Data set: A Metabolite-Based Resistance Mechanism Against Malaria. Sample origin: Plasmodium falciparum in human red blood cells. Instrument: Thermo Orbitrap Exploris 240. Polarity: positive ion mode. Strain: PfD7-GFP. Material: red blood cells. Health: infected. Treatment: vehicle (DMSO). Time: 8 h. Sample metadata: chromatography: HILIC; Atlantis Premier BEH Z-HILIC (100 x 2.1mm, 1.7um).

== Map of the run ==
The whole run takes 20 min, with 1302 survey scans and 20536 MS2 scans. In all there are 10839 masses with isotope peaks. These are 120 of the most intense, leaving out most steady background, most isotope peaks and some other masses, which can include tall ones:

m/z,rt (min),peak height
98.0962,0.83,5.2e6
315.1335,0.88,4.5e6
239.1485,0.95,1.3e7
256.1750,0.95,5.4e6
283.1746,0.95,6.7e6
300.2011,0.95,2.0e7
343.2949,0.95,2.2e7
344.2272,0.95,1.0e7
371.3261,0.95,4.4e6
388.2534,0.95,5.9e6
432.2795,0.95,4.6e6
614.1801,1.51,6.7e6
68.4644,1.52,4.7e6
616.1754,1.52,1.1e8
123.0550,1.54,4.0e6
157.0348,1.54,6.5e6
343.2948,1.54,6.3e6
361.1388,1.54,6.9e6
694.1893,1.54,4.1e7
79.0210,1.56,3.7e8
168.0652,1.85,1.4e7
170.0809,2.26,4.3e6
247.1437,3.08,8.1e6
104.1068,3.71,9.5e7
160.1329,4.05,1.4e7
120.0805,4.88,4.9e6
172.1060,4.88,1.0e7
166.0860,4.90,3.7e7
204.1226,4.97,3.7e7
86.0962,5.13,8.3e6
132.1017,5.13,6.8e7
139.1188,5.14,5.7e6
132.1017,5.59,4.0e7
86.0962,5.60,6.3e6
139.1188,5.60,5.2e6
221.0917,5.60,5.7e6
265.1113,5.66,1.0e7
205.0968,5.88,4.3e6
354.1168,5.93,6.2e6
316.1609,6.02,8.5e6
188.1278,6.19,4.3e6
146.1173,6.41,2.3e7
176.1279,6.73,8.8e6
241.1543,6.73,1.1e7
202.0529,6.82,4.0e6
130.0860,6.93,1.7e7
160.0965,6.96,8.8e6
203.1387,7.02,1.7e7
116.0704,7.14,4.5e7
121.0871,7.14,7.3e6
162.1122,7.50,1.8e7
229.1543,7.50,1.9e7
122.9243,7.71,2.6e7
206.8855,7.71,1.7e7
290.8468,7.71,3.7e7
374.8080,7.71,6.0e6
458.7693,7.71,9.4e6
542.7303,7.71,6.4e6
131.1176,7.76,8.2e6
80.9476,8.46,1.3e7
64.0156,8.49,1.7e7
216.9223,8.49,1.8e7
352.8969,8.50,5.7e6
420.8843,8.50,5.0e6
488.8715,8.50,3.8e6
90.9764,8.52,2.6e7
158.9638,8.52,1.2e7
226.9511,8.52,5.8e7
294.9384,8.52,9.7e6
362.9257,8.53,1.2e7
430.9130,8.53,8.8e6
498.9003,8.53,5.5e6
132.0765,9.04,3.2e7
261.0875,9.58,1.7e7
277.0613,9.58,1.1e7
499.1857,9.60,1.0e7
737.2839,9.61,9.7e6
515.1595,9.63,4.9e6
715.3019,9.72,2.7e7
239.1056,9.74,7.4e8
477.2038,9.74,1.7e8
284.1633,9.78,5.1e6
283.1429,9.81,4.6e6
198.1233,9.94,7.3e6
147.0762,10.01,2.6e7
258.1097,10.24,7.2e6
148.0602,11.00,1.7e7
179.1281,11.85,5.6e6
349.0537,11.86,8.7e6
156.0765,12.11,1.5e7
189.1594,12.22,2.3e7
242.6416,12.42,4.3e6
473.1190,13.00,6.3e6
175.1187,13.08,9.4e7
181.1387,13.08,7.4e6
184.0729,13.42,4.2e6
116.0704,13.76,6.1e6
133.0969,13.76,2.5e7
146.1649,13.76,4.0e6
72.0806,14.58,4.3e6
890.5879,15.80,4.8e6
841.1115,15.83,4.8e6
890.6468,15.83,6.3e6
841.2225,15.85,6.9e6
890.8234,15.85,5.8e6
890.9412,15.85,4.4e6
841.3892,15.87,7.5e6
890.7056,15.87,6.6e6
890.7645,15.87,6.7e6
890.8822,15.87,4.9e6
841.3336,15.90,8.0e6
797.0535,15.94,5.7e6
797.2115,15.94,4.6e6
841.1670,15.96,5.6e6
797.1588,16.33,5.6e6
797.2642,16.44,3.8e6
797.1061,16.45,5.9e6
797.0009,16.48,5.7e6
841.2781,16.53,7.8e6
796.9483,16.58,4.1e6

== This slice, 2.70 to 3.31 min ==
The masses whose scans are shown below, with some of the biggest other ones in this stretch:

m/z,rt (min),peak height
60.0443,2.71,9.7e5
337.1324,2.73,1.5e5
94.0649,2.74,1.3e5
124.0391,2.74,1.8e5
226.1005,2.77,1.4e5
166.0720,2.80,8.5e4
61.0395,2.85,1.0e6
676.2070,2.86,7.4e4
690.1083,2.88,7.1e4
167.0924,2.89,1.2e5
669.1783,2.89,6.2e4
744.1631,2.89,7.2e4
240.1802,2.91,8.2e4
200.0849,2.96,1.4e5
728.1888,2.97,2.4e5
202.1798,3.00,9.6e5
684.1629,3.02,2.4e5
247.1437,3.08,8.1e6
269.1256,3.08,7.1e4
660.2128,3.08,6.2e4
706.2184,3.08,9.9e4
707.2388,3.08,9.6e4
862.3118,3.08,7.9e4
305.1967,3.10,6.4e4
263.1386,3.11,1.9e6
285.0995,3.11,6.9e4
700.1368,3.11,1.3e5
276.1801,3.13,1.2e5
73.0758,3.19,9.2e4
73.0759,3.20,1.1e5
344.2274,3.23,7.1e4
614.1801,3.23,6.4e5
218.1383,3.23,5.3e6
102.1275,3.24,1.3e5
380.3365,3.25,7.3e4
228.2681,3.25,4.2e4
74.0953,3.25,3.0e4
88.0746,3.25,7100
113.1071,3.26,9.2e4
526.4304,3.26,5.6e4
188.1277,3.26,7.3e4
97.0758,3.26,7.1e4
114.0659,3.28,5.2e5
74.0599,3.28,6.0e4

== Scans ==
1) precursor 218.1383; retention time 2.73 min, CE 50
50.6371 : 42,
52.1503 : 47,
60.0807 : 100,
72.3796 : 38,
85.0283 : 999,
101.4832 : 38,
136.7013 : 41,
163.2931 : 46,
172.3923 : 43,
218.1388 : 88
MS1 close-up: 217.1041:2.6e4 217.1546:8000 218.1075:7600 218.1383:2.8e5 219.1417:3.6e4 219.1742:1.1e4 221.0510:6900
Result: Ion formula C10H20NO4+; adduct and structure open. (p = 1.00)

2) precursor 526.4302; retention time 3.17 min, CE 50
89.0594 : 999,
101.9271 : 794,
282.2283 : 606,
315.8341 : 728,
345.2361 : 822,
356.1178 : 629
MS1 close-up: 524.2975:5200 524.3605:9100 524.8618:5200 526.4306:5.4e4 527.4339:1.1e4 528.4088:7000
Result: Best ion formula, uncertain: C27H60NO8+. This scan alone may not settle the call. Some main peaks are unassigned, so the spectrum may be mixed.

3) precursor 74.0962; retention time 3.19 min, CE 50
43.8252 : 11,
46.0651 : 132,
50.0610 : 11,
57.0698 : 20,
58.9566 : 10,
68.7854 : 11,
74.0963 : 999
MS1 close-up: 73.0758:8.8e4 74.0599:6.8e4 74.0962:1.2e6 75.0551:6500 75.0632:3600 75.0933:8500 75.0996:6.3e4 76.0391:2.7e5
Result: Losses from the precursor: NH3 to 57.0698, C2H4 to 46.0651. Ion formula C4H12N+; adduct and structure open. Possibly formed in the source. (p = 1.00)

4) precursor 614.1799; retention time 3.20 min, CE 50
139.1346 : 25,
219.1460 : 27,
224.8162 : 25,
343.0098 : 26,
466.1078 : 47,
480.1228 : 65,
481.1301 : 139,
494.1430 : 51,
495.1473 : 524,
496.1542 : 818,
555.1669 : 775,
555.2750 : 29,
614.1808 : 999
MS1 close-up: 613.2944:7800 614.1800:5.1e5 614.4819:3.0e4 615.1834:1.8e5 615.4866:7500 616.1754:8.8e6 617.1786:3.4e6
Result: No formula scored well. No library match.

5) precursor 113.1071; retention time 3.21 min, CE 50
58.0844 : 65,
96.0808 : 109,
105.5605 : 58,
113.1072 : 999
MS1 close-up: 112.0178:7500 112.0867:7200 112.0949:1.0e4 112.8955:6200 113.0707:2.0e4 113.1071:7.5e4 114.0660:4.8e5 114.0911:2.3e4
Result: Losses from the precursor: NH3 to 96.0808. Ion formula C6H13N2+; adduct and structure open. This scan alone may not settle the call.

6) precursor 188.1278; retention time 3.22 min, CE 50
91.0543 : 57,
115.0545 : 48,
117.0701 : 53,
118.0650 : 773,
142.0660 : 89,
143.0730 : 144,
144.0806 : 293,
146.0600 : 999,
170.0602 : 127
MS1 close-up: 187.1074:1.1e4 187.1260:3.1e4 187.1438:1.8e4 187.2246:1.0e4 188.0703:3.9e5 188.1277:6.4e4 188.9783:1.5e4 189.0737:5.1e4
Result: Best ion formula, uncertain: C9H18NO3+. This scan alone may not settle the call. Some main peaks are unassigned, so the spectrum may be mixed. The spectrum may be mixed.

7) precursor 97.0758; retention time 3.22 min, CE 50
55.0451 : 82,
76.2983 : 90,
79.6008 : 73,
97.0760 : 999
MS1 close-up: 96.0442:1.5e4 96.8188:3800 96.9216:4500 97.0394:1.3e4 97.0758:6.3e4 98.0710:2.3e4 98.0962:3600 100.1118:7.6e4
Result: Ion formula C5H9N2+; adduct and structure open. This scan alone may not settle the call.

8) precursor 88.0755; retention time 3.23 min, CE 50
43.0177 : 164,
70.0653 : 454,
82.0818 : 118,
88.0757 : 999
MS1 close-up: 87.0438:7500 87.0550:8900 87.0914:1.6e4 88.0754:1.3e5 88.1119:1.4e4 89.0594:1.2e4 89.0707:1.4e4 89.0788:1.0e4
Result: Losses from the precursor: H2O to 70.0653, C2H7N to 43.0177. Ion C4H10NO+, likely [M+H]+ of C4H9NO; structure open. (p = 0.72).
Structure candidates for C4H9NO [M+H]+, most likely first:
- 3-aminobut-3-en-2-ol, C=C(N)C(C)O: 9%
- 2-(1-Aziridinyl)ethanol, OCCN1CC1: 7%
- (1-methylaziridin-2-yl)methanol, CN1CC1CO: 4%
- other: 80%

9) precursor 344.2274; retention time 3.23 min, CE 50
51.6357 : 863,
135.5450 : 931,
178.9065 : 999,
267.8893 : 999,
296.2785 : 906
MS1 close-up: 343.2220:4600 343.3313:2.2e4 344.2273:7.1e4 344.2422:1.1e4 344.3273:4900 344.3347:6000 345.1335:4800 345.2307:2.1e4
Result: Best ion formula, uncertain: C14H34NO8+. This scan alone may not settle the call. Some main peaks are unassigned, so the spectrum may be mixed.

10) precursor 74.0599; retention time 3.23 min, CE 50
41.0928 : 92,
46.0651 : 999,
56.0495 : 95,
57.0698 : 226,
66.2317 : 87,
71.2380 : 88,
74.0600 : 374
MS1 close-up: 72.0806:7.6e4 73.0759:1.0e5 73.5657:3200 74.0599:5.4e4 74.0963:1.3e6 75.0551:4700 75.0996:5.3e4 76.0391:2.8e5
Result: Losses from the precursor: CO to 46.0651. Ion C3H8NO+, likely [M+H]+ of C3H7NO; structure open. (p = 0.98) The spectrum may be mixed.
Structure candidates for C3H7NO [M+H]+, most likely first:
- Dimethylformamide, CN(C)C=O: 49%
- N-Methylacetamide, CNC(C)=O: 11%
- other: 40%

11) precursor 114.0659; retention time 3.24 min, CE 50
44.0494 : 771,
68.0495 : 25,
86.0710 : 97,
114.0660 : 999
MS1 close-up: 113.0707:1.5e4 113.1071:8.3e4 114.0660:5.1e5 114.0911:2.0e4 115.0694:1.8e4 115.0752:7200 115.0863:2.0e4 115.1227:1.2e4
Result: Losses from the precursor: CO to 86.0710. Likely Creatinine, CN1CC(=O)NC1=N (C4H7N3O, [M+H]+). (p = 0.85).
Structure candidates for C4H7N3O [M+H]+, most likely first:
- Creatinine, CN1CC(=O)NC1=N: 85%
- other: 15%

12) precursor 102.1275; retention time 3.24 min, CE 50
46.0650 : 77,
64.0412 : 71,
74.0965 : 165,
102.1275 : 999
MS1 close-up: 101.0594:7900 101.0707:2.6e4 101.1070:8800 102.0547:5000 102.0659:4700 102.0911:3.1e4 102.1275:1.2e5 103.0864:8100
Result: Losses from the precursor: C2H4 to 74.0965, C4H8 to 46.0650. Ion C6H16N+, likely [M+H]+ of C6H15N; structure open. (p = 0.81). Class: Organonitrogen compounds.
Structure candidates for C6H15N [M+H]+, most likely first:
- Triethylamine, CCN(CC)CC: 49%
- hexylamine, CCCCCCN: 6%
- other: 45%

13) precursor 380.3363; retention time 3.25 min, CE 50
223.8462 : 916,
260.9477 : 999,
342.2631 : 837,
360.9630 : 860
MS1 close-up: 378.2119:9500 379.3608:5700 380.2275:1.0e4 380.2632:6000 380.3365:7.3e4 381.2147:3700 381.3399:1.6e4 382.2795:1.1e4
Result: Best ion formula, uncertain: C20H46NO5+. This scan alone may not settle the call. Some main peaks are unassigned, so the spectrum may be mixed.

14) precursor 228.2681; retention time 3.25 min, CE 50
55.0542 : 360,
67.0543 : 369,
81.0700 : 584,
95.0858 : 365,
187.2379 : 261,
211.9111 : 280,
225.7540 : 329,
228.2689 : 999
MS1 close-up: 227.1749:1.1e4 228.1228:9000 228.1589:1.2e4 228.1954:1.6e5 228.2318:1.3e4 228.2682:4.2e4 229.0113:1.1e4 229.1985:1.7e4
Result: Best ion formula, uncertain: C15H34N+. The spectrum may be mixed.

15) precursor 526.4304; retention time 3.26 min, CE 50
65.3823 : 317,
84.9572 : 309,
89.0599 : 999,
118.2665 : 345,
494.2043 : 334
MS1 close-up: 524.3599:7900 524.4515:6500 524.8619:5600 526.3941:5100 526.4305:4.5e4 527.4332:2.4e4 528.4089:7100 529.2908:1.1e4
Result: Best ion formula, uncertain: C27H60NO8+. This scan alone may not settle the call. Some main peaks are unassigned, so the spectrum may be mixed.

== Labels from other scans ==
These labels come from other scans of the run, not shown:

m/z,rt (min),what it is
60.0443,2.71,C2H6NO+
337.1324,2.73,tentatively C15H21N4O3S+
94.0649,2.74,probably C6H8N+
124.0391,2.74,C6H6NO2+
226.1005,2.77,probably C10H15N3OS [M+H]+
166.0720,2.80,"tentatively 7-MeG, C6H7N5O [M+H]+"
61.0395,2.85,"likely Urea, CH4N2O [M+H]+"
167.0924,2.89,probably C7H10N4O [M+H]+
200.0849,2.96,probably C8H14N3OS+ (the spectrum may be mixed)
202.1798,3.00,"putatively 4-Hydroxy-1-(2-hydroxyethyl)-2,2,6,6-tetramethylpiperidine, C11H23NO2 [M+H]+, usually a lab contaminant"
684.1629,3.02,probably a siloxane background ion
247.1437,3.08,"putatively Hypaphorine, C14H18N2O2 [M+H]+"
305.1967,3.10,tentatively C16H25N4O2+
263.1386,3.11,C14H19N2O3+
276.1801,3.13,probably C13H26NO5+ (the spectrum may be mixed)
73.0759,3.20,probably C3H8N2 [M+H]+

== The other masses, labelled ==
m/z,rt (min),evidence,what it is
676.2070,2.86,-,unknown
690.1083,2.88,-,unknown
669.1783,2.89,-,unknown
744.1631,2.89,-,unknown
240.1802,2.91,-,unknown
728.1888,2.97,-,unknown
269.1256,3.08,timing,probably [M+Na]+ of the molecule that gives 247.1437 (putatively Hypaphorine)
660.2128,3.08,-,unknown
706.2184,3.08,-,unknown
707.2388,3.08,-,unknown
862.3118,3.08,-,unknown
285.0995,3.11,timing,probably [M+K]+ of the molecule that gives 247.1437 (putatively Hypaphorine)
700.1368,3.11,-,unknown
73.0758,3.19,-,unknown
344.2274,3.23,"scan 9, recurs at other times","tentatively C14H34NO8+ (the spectrum may be mixed) (perhaps background, or a peak's tail)"
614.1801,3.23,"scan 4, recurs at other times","unknown (perhaps background, or a peak's tail)"
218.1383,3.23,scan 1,C10H20NO4+
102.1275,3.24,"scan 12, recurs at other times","probably C6H15N [M+H]+ (perhaps background, or a peak's tail)"
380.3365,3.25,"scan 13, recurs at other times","tentatively C20H46NO5+ (the spectrum may be mixed) (perhaps background, or a peak's tail)"
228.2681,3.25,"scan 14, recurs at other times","tentatively C15H34N+ (the spectrum may be mixed) (perhaps background, or a peak's tail)"
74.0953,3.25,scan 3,C4H12N+
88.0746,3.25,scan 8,probably C4H9NO [M+H]+
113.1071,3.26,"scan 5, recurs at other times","probably C6H13N2+ (perhaps background, or a peak's tail)"
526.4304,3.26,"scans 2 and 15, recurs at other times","tentatively C27H60NO8+ (the spectrum may be mixed) (perhaps background, or a peak's tail)"
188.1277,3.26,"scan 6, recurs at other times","tentatively C9H18NO3+ (the spectrum may be mixed) (perhaps background, or a peak's tail)"
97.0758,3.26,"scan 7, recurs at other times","probably C5H9N2+ (perhaps background, or a peak's tail)"
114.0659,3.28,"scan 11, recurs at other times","likely Creatinine, C4H7N3O [M+H]+ (perhaps background, or a peak's tail)"
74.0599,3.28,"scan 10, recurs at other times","probably C3H7NO [M+H]+ (the spectrum may be mixed) (perhaps background, or a peak's tail)"

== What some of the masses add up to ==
- At 3.08 min, 3 masses probably come from one molecule, putatively Hypaphorine (C14H18N2O2): 247.1437 [M+H]+, 269.1256 [M+Na]+ and 285.0995 [M+K]+.